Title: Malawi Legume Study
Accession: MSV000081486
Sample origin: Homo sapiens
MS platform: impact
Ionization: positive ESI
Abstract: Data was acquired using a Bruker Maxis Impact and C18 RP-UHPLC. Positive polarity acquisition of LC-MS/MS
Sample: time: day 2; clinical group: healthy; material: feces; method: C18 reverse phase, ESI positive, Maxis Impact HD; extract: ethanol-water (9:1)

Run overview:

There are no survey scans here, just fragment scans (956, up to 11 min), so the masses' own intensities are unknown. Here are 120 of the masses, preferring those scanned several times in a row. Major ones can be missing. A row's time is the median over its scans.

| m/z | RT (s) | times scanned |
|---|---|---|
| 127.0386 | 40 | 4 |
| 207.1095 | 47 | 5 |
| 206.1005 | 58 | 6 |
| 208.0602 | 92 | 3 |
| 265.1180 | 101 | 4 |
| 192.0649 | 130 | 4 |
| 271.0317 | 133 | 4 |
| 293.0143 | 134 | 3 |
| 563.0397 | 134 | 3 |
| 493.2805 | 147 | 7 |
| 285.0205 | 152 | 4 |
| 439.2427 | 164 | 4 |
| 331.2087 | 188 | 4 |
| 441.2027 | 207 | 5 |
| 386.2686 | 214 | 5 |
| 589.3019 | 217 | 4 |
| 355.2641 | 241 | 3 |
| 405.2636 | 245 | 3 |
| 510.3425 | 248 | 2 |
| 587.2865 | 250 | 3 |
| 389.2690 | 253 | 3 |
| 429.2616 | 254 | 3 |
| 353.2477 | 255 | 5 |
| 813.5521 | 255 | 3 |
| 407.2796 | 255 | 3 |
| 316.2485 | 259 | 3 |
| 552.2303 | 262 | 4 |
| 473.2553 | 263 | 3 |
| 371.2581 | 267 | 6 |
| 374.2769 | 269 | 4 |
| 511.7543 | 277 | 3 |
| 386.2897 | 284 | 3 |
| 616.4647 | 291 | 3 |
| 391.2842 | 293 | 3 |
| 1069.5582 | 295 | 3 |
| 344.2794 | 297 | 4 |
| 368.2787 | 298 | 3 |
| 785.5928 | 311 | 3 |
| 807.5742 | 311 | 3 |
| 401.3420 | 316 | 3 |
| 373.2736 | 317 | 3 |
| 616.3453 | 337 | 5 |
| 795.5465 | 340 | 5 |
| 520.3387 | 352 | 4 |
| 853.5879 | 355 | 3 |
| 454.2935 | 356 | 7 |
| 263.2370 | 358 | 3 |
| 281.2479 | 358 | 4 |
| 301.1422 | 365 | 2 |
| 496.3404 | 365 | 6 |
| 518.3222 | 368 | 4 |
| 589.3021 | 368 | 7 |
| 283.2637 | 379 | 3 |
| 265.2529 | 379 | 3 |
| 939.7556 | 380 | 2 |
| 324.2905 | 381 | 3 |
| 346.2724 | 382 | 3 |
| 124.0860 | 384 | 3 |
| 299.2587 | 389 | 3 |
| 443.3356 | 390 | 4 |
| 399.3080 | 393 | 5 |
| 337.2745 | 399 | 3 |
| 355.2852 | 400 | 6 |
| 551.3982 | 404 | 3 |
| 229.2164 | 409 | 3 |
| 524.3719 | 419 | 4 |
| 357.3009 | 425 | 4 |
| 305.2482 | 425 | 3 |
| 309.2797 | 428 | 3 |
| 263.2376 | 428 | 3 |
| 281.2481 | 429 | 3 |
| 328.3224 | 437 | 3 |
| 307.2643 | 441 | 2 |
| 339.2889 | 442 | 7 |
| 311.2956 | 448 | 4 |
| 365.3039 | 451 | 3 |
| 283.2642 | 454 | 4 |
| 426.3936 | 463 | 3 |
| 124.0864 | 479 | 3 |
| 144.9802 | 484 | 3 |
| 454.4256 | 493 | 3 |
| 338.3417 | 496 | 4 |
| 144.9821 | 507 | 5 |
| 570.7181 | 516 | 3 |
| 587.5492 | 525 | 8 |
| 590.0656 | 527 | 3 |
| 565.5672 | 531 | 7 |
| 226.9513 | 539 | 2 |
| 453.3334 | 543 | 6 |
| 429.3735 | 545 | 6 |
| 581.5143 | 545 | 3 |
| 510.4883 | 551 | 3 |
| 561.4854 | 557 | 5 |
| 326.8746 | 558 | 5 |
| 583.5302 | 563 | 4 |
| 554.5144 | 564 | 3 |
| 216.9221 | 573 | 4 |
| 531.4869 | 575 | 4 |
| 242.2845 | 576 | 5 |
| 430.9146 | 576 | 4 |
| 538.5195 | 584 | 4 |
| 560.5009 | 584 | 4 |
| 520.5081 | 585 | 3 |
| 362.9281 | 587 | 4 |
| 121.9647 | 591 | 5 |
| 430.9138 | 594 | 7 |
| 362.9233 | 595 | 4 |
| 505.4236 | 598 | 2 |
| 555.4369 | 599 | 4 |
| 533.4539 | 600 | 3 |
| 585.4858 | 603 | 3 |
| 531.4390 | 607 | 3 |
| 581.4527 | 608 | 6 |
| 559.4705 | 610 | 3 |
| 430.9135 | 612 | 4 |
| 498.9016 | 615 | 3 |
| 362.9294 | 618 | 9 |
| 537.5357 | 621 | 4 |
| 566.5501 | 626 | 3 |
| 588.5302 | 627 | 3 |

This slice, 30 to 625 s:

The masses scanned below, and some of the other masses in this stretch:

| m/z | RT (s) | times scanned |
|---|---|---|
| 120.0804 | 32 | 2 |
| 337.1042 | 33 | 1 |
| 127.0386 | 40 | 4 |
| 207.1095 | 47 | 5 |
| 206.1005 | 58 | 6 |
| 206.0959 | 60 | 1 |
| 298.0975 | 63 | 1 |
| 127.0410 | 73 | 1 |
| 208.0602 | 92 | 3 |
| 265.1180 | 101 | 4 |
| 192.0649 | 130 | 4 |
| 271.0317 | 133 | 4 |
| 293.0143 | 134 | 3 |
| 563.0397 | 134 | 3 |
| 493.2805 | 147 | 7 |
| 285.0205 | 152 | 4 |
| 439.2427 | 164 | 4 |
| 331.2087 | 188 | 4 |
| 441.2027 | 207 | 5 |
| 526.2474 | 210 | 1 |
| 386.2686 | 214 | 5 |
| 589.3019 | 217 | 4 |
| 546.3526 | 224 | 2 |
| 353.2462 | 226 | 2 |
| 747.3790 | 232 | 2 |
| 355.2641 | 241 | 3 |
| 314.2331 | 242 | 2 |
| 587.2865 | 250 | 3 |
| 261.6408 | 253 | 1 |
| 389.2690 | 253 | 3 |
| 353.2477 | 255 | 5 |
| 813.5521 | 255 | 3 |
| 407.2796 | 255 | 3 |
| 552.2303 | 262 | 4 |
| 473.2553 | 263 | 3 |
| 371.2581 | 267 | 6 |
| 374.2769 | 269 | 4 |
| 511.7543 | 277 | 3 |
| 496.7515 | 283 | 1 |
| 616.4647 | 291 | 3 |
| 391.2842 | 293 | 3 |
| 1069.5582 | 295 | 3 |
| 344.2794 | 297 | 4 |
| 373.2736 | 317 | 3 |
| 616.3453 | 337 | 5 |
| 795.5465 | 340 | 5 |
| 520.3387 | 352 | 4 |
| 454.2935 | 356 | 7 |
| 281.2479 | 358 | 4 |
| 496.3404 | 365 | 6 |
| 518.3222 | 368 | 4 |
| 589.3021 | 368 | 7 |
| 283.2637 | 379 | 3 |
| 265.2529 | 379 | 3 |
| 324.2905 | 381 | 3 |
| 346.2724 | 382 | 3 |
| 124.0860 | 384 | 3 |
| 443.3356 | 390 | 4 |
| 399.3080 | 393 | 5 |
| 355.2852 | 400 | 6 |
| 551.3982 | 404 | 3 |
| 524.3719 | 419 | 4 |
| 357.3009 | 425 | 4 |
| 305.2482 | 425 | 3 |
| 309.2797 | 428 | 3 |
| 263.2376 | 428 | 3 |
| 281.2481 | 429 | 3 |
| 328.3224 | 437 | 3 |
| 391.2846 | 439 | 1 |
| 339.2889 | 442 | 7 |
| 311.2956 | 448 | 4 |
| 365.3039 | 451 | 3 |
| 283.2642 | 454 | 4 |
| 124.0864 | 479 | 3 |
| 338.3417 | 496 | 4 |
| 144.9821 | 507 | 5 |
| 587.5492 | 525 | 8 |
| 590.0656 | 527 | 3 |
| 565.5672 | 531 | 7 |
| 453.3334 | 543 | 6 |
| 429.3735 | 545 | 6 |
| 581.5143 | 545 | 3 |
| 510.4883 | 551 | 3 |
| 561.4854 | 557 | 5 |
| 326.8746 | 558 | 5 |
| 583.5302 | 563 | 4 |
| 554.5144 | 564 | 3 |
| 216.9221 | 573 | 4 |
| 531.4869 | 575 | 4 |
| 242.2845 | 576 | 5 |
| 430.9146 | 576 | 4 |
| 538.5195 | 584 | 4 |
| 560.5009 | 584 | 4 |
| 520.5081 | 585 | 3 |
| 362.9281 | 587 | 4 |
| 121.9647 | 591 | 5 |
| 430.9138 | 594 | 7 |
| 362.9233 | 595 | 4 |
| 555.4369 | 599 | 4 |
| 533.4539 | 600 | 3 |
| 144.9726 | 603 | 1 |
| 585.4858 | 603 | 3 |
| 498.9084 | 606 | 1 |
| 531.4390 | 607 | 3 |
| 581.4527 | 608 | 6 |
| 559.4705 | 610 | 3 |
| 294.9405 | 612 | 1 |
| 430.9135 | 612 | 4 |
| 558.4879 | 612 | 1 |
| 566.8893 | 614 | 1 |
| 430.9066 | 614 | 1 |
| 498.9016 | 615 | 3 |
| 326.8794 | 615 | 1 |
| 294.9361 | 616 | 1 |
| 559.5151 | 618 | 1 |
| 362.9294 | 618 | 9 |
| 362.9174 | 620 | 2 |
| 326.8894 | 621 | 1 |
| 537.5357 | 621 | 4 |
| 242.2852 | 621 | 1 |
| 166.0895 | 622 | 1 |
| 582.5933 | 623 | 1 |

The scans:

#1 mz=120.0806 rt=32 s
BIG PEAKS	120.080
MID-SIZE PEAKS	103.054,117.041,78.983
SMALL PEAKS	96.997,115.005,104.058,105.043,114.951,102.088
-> Tentative composition C8H10N+.

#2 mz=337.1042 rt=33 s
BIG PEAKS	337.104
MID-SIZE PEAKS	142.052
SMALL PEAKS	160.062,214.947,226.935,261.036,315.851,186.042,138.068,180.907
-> Tentative composition C18H18NaO5+. Another ion of the same compound would help confirm this.

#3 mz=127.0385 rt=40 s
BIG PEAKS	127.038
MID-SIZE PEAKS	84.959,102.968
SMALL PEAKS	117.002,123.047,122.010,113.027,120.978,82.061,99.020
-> Tentative composition C6H7O3+. A better scan would help confirm this.

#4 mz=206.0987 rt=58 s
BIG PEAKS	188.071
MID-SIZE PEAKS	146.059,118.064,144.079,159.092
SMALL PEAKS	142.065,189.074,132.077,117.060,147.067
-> Fragments with one fitting formula: 118.064 C8H8N+. No confident formula. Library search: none.

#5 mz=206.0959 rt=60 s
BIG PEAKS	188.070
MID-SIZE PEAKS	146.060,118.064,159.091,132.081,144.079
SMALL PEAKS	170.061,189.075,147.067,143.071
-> No confident formula. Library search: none.

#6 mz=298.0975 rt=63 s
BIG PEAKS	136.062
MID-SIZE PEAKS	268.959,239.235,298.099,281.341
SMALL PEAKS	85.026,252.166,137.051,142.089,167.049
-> [M+H]+ of C11H15N5O3S; best candidate, uncertain: 5'-methylthioadenosine, CSCC1OC(n2cnc3c(N)ncnc32)C(O)C1O. A better scan would help confirm this.
Candidates for C11H15N5O3S [M+H]+, with the chance of each: 5'-methylthioadenosine, CSCC1OC(n2cnc3c(N)ncnc32)C(O)C1O, p=0.61; CSC1C(O)C(CO)OC1n1cnc2c(N)ncnc21, p=0.04; CC1(n2cnc3c(N)ncnc32)OC(CO)C(O)C1S, p=0.04; other, p=0.31
Fragment ions: 136.062 C5H6N5+ (C6H10O3S lost); 167.049 C4H11N2O3S+ (C7H5N3 lost); 298.099 precursor

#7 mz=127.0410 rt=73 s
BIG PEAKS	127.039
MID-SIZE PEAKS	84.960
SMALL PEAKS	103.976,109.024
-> Reads as inorganic or metal-containing ion. A better scan would help confirm this.

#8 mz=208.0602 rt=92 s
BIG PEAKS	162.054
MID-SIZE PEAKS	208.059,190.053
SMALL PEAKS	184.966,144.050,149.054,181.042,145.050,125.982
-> C10H10NO4+; most likely C10H9NO4 as [M+H]+. No structure assigned. A better scan would help confirm this.
Fragment ions: 162.054 C9H8NO2+ (CH2O2 lost); 208.059 precursor

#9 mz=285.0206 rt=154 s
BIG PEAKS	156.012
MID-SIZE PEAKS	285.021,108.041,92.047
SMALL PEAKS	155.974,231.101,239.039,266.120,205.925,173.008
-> [M+H]+ of C10H9ClN4O2S; best candidate, uncertain: Sulfachloropyridazine, Nc1ccc(S(=O)(=O)Nc2ccc(Cl)nn2)cc1.

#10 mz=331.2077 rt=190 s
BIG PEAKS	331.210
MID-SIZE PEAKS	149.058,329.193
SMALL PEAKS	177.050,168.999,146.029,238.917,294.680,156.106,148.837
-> No confident formula. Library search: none.

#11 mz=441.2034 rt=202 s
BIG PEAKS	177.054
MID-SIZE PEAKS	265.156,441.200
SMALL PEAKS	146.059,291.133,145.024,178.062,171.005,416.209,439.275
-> Tentatively Diferuloyl putrescine, COc1cc(C=CC(=O)NCCCCNC(=O)C=Cc2ccc(O)c(OC)c2)ccc1O or a related isomer (C24H28N2O6, [M+H]+).
Candidates for C24H28N2O6 [M+H]+, with the chance of each: Diferuloyl putrescine, COc1cc(C=CC(=O)NCCCCNC(=O)C=Cc2ccc(O)c(OC)c2)ccc1O, p=0.47; COc1ccc(C=CC(=O)NCCCCNC(=O)C=Cc2ccc(OC)c(O)c2)cc1O, p=0.05; other, p=0.48
Fragment ions: 145.024 C4H5N2O4+; 146.059 C9H8NO+; 177.054 C10H9O3+; 291.133 C15H19N2O4+ (C9H10O2 lost); 441.200 precursor

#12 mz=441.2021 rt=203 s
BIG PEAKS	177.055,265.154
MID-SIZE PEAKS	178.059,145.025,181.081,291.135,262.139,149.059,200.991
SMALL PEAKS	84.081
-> [M+H]+ of C24H28N2O6; probably Diferuloyl putrescine, COc1cc(C=CC(=O)NCCCCNC(=O)C=Cc2ccc(O)c(OC)c2)ccc1O or a near isomer. Class: Cinnamic acids and derivatives.
Candidates for C24H28N2O6 [M+H]+, with the chance of each: Diferuloyl putrescine, COc1cc(C=CC(=O)NCCCCNC(=O)C=Cc2ccc(O)c(OC)c2)ccc1O, p=0.47; COc1ccc(C=CC(=O)NCCCCNC(=O)C=Cc2ccc(OC)c(O)c2)cc1O, p=0.12; other, p=0.41
Fragment ions: 84.081 C5H10N+; 145.025 C4H5N2O4+; 149.059 C9H9O2+; 177.055 C10H9O3+; 181.081 C5H13N2O5+; 265.154 C14H21N2O3+ (C10H8O3 lost)

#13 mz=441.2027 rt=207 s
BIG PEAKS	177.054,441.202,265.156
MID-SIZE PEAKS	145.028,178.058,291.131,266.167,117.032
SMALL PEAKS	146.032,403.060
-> [M+H]+ of C24H28N2O6; probably Diferuloyl putrescine, COc1cc(C=CC(=O)NCCCCNC(=O)C=Cc2ccc(O)c(OC)c2)ccc1O or a near isomer.
Candidates for C24H28N2O6 [M+H]+, with the chance of each: Diferuloyl putrescine, COc1cc(C=CC(=O)NCCCCNC(=O)C=Cc2ccc(O)c(OC)c2)ccc1O, p=0.47; COc1ccc(C=CC(=O)NCCCCNC(=O)C=Cc2ccc(OC)c(O)c2)cc1O, p=0.14; other, p=0.39
Fragment ions: 145.028 C9H5O2+; 177.054 C10H9O3+; 441.202 precursor

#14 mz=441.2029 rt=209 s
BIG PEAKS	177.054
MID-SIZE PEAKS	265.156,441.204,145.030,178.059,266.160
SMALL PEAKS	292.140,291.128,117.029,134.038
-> Composition C24H29N2O6+; not identified further. A better scan would help confirm this.

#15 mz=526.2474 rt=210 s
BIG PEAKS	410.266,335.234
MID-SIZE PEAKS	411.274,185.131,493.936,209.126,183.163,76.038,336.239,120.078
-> Tentative composition C26H40NO8S+.
Candidates, with the chance of each: Glycocholenate sulfate, CC(C=CC(=O)NCC(=O)O)C1CCC2C3C(O)CC4CC(OS(=O)(=O)O)CCC4(C)C3CC(O)C12C as [M+H-H2O]+, p=0.07; CC(CCC(=O)NCC(=O)O)C1CCC2C3C(=O)C=C4CC(OS(=O)(=O)O)CCC4(C)C3CCC12C as [M+H]+, p=0.04; other, p=0.89
Fragment ions: 76.038 C2H6NO2+; 185.131 C14H17+; 410.266 C23H38O6+•; 411.274 C23H39O6+ (C3HNO2S lost)

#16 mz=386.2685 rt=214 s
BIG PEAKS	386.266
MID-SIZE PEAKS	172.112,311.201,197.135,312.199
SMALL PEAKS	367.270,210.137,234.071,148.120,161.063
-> Tentative composition C24H36NO3+.

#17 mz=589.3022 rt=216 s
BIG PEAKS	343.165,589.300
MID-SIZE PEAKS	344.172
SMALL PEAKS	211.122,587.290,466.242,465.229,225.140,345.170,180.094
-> [M+H]+ of C33H40N4O6; best candidate, uncertain: C=CC1=C(C)C(CC2=NC(=Cc3[nH]c(CC4NC(=O)C(C)=C4CC)c(C)c3CCC(=O)O)C(CCC(=O)O)=C2C)NC1=O.
Candidates for C33H40N4O6 [M+H]+, with the chance of each: C=CC1=C(C)C(CC2=NC(=Cc3[nH]c(CC4NC(=O)C(C)=C4CC)c(C)c3CCC(=O)O)C(CCC(=O)O)=C2C)NC1=O, p=0.57; other, p=0.43
Fragment ions: 211.122 C14H15N2+; 343.165 C19H23N2O4+; 344.172 C19H24N2O4+•; 589.300 precursor

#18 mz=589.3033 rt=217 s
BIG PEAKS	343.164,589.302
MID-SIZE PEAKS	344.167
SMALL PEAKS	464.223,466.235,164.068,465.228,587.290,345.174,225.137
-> [M+H]+ of C33H40N4O6; best candidate, uncertain: C=CC1=C(C)C(CC2=NC(=Cc3[nH]c(CC4NC(=O)C(C)=C4CC)c(C)c3CCC(=O)O)C(CCC(=O)O)=C2C)NC1=O.
Candidates for C33H40N4O6 [M+H]+, with the chance of each: C=CC1=C(C)C(CC2=NC(=Cc3[nH]c(CC4NC(=O)C(C)=C4CC)c(C)c3CCC(=O)O)C(CCC(=O)O)=C2C)NC1=O, p=0.59; other, p=0.41
Fragment ions: 343.164 C19H23N2O4+; 589.302 precursor

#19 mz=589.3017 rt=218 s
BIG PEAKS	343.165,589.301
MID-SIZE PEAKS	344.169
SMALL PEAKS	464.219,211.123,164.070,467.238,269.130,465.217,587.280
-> [M+H]+ of C33H40N4O6; best candidate, uncertain: C=CC1=C(C)C(CC2=NC(=Cc3[nH]c(CC4NC(=O)C(C)=C4CC)c(C)c3CCC(=O)O)C(CCC(=O)O)=C2C)NC1=O.
Candidates for C33H40N4O6 [M+H]+, with the chance of each: C=CC1=C(C)C(CC2=NC(=Cc3[nH]c(CC4NC(=O)C(C)=C4CC)c(C)c3CCC(=O)O)C(CCC(=O)O)=C2C)NC1=O, p=0.59; other, p=0.41
Fragment ions: 164.070 C9H10NO2+; 211.123 C14H15N2+; 343.165 C19H23N2O4+; 589.301 precursor

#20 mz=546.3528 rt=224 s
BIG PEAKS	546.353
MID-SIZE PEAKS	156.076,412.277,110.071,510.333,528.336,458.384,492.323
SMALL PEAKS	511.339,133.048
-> Composition C30H48N3O6+; not identified further. A better scan would help confirm this.

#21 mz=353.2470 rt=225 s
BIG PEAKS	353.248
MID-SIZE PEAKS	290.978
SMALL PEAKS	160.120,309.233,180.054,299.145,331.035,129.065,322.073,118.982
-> Tentative composition C24H33O2+. A better scan would help confirm this.

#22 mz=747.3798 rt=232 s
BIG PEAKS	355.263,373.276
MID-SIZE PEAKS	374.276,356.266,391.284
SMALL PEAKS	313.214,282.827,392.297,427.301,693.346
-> Tentative composition C36H59O16+. A better scan would help confirm this.

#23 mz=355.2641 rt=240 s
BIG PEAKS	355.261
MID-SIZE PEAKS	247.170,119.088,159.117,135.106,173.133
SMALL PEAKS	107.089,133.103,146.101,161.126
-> Composition C24H35O2+; not identified further. A better scan would help confirm this.

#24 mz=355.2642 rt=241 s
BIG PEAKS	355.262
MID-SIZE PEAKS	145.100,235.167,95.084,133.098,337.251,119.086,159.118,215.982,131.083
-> Tentative composition C24H35O2+.

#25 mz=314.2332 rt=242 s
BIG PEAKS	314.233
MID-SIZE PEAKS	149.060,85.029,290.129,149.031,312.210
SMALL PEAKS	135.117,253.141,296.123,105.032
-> Composition C17H32NO4+; not identified further. A better scan would help confirm this.

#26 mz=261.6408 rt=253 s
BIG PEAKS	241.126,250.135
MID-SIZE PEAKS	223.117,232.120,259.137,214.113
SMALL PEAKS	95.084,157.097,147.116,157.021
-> No confident formula. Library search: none.

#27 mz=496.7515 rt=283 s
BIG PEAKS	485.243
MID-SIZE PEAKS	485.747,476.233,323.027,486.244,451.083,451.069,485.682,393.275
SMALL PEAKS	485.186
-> No confident formula. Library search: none.

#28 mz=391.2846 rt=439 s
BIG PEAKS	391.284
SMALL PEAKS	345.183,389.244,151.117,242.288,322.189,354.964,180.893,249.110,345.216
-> Tentative composition C24H39O4+. Another ion of the same compound would help confirm this.

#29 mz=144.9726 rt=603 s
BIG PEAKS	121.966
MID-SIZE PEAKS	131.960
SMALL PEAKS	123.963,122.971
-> Reads as inorganic or metal-containing ion.

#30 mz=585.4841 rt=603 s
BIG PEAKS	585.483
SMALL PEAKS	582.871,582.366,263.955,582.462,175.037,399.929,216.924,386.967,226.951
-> Tentative composition C36H66NaO4+. A better scan would help confirm this.

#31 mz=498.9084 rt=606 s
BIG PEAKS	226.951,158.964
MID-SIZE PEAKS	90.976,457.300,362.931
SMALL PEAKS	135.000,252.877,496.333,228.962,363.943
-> Reads as inorganic or metal-containing ion. A better scan would help confirm this.

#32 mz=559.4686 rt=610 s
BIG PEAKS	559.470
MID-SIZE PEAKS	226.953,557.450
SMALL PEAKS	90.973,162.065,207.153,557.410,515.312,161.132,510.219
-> Tentative composition C34H64NaO4+. Another ion of the same compound would help confirm this.

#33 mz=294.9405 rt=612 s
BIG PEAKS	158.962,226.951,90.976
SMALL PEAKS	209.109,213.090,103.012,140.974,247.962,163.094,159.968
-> Reads as salt cluster ion.

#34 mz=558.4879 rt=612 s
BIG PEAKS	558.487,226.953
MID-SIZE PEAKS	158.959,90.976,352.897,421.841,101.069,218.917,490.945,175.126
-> Tentative composition C36H64NO3+. A better scan would help confirm this. Much of the strong signal is not assigned to this ion.

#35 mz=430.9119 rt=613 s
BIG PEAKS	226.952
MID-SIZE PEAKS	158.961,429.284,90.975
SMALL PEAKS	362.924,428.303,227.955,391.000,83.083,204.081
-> Reads as salt cluster ion.

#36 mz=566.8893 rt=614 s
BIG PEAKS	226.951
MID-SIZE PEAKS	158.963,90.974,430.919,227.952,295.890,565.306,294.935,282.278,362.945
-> Reads as salt cluster ion. A better scan would help confirm this.

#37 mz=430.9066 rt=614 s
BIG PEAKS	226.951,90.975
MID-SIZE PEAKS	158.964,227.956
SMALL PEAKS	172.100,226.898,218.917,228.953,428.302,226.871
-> Reads as inorganic or metal-containing ion.

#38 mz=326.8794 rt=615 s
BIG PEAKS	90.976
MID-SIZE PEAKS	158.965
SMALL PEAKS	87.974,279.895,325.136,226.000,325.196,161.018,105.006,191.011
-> Likely salt cluster ion: C2H6O6Cl2Na4K+.

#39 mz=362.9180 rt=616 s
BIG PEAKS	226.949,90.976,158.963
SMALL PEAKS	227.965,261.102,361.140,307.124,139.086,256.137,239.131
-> Reads as inorganic or metal-containing ion.

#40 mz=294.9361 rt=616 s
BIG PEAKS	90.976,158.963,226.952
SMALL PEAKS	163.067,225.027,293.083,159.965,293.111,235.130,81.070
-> Reads as salt cluster ion.

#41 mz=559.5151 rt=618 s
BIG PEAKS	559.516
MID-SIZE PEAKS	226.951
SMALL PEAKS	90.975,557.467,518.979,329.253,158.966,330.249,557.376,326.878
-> Tentative composition C34H68N2NaO2+. Another ion of the same compound would help confirm this.

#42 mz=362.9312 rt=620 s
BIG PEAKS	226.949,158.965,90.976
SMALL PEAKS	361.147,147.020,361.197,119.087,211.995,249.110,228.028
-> Reads as inorganic or metal-containing ion.

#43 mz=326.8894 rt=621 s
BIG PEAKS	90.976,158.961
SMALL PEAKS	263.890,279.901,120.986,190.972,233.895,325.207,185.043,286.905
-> Reads as inorganic or metal-containing ion.

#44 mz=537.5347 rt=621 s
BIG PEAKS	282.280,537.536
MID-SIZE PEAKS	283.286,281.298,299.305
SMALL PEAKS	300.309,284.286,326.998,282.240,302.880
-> Composition C34H69N2O2+; not identified further. A better scan would help confirm this.

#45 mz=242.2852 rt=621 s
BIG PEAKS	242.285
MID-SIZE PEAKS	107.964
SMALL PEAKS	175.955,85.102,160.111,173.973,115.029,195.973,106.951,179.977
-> Tentative composition C16H36N+. A better scan would help confirm this.

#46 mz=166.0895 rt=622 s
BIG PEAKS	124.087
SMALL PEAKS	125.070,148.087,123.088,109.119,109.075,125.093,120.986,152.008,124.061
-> No confident formula. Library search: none.

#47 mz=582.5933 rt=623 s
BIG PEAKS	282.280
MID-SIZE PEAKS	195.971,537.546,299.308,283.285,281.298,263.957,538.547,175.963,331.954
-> Tentative composition C36H76N3O2+. A better scan would help confirm this.

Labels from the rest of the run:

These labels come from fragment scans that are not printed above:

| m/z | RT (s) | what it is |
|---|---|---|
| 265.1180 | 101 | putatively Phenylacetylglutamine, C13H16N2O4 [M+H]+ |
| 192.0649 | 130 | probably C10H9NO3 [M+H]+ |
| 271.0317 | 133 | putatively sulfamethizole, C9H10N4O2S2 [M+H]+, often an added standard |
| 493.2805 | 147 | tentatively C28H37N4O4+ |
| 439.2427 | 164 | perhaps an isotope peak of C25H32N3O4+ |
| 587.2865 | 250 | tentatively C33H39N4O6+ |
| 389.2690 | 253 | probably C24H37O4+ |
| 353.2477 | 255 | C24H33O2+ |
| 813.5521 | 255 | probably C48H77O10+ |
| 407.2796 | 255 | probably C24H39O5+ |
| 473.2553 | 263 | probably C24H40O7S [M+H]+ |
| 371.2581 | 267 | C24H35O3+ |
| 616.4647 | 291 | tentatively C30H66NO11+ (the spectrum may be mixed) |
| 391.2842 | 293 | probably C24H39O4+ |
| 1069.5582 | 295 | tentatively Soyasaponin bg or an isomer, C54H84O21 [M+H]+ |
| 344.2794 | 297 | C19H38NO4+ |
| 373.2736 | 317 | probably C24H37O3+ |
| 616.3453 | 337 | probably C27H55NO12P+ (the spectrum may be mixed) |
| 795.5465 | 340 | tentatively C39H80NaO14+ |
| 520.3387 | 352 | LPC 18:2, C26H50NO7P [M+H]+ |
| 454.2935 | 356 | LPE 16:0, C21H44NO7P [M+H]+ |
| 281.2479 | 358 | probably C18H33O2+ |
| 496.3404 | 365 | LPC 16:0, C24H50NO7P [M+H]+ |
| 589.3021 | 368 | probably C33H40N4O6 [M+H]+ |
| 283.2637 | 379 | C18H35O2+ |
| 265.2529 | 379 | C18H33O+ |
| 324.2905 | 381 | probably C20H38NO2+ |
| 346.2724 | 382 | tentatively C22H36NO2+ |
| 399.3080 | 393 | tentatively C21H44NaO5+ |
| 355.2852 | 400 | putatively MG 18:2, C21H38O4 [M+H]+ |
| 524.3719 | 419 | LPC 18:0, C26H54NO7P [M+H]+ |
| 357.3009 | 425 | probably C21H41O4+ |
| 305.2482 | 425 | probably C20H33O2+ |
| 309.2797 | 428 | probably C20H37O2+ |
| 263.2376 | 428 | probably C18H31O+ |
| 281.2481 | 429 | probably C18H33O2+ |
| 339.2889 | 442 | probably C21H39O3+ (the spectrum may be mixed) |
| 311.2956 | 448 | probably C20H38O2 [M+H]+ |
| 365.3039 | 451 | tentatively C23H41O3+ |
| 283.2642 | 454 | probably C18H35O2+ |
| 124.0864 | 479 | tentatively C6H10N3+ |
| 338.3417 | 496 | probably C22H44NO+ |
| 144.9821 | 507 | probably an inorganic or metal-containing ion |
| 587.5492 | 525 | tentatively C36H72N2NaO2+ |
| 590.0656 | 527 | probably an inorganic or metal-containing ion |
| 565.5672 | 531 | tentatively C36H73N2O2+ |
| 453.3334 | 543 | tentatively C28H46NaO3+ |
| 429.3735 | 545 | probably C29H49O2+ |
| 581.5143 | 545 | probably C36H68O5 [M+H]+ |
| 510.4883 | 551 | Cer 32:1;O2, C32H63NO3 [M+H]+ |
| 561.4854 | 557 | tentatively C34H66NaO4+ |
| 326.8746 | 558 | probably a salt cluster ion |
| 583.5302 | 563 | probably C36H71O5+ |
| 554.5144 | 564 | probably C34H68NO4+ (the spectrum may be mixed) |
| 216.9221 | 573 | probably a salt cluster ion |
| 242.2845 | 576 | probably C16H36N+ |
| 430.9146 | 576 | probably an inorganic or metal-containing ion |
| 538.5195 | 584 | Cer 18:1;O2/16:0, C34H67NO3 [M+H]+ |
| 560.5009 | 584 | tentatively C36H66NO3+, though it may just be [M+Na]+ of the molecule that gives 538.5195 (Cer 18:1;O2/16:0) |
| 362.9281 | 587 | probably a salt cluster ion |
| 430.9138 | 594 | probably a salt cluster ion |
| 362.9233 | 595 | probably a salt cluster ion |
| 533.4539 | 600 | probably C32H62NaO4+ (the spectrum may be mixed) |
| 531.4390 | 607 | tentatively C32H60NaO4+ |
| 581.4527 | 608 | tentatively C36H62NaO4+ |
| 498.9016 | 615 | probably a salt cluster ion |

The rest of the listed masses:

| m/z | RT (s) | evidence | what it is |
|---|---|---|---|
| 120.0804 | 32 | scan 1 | tentatively C8H10N+ |
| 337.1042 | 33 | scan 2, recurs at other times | tentatively C18H18NaO5+ (perhaps background, or a peak's tail) |
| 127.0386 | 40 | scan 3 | tentatively C6H7O3+ |
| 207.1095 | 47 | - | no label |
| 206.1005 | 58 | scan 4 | no label |
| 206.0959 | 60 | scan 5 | no label |
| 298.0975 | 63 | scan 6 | tentatively 5'-methylthioadenosine, C11H15N5O3S [M+H]+ |
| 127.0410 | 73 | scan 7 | probably an inorganic or metal-containing ion |
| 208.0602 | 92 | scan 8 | probably C10H9NO4 [M+H]+ |
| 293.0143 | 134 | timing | probably [M+Na]+ of the molecule that gives 271.0317 (putatively sulfamethizole), often an added standard |
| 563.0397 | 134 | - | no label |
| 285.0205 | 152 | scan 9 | tentatively Sulfachloropyridazine, C10H9ClN4O2S [M+H]+, often an added standard |
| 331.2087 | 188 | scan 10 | no label |
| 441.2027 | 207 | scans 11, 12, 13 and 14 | likely Diferuloyl putrescine or an isomer, C24H28N2O6 [M+H]+ |
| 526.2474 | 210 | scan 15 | tentatively C26H40NO8S+ |
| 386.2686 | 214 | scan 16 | tentatively C24H36NO3+ |
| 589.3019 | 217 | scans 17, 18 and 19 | tentatively C=CC1=C(C)C(CC2=NC(=Cc3[nH]c(CC4NC(=O)C(C)=C4CC)c(C)c3CCC(=O)O)C(CCC(=O)O)=C2C)NC1=O, C33H40N4O6 [M+H]+ |
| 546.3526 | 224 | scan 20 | probably C30H48N3O6+ |
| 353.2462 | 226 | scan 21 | tentatively C24H33O2+ |
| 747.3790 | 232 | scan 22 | tentatively C36H59O16+ |
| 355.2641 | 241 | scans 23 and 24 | probably C24H35O2+ |
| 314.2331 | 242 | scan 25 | probably C17H32NO4+ |
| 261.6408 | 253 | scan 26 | no label |
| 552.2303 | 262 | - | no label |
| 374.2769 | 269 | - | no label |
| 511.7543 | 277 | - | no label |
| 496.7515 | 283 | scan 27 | no label |
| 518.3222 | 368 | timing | probably [M+Na]+ of the molecule that gives 496.3404 (LPC 16:0) |
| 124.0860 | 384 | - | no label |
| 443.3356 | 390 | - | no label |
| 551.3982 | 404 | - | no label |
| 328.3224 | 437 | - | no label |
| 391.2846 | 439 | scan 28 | tentatively C24H39O4+ |
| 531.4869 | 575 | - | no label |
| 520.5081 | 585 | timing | probably [M+H-H2O]+ of the molecule that gives 538.5195 (Cer 18:1;O2/16:0) |
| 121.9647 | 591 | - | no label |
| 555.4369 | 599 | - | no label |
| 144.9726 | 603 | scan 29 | probably an inorganic or metal-containing ion |
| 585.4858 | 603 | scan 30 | tentatively C36H66NaO4+ |
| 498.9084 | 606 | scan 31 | probably an inorganic or metal-containing ion |
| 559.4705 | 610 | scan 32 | tentatively C34H64NaO4+ |
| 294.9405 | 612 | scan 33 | probably a salt cluster ion |
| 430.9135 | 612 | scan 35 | probably a salt cluster ion |
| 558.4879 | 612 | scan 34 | tentatively C36H64NO3+ (the spectrum may be mixed) |
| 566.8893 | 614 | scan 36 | probably a salt cluster ion |
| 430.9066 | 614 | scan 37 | probably an inorganic or metal-containing ion |
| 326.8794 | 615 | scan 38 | probably a salt cluster ion |
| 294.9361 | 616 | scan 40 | probably a salt cluster ion |
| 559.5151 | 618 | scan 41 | tentatively C34H68N2NaO2+ |
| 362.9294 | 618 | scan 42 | probably an inorganic or metal-containing ion |
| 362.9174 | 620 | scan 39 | probably an inorganic or metal-containing ion |
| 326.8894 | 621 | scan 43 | probably an inorganic or metal-containing ion |
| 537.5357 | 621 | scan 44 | probably C34H69N2O2+ |
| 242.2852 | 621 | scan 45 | tentatively C16H36N+ |
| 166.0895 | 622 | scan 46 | no label |
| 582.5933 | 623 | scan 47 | tentatively C36H76N3O2+ |

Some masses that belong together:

- At 133 s, 2 masses probably come from one molecule, putatively sulfamethizole (C9H10N4O2S2), often an added standard: 271.0317 [M+H]+ and 293.0143 [M+Na]+.
- At 365 s, 2 masses probably come from one molecule, LPC 16:0 (C24H50NO7P): 496.3404 [M+H]+ and 518.3222 [M+Na]+.
- At 584 s, 2 masses probably come from one molecule, Cer 18:1;O2/16:0 (C34H67NO3): 538.5195 [M+H]+ and 520.5081 [M+H-H2O]+.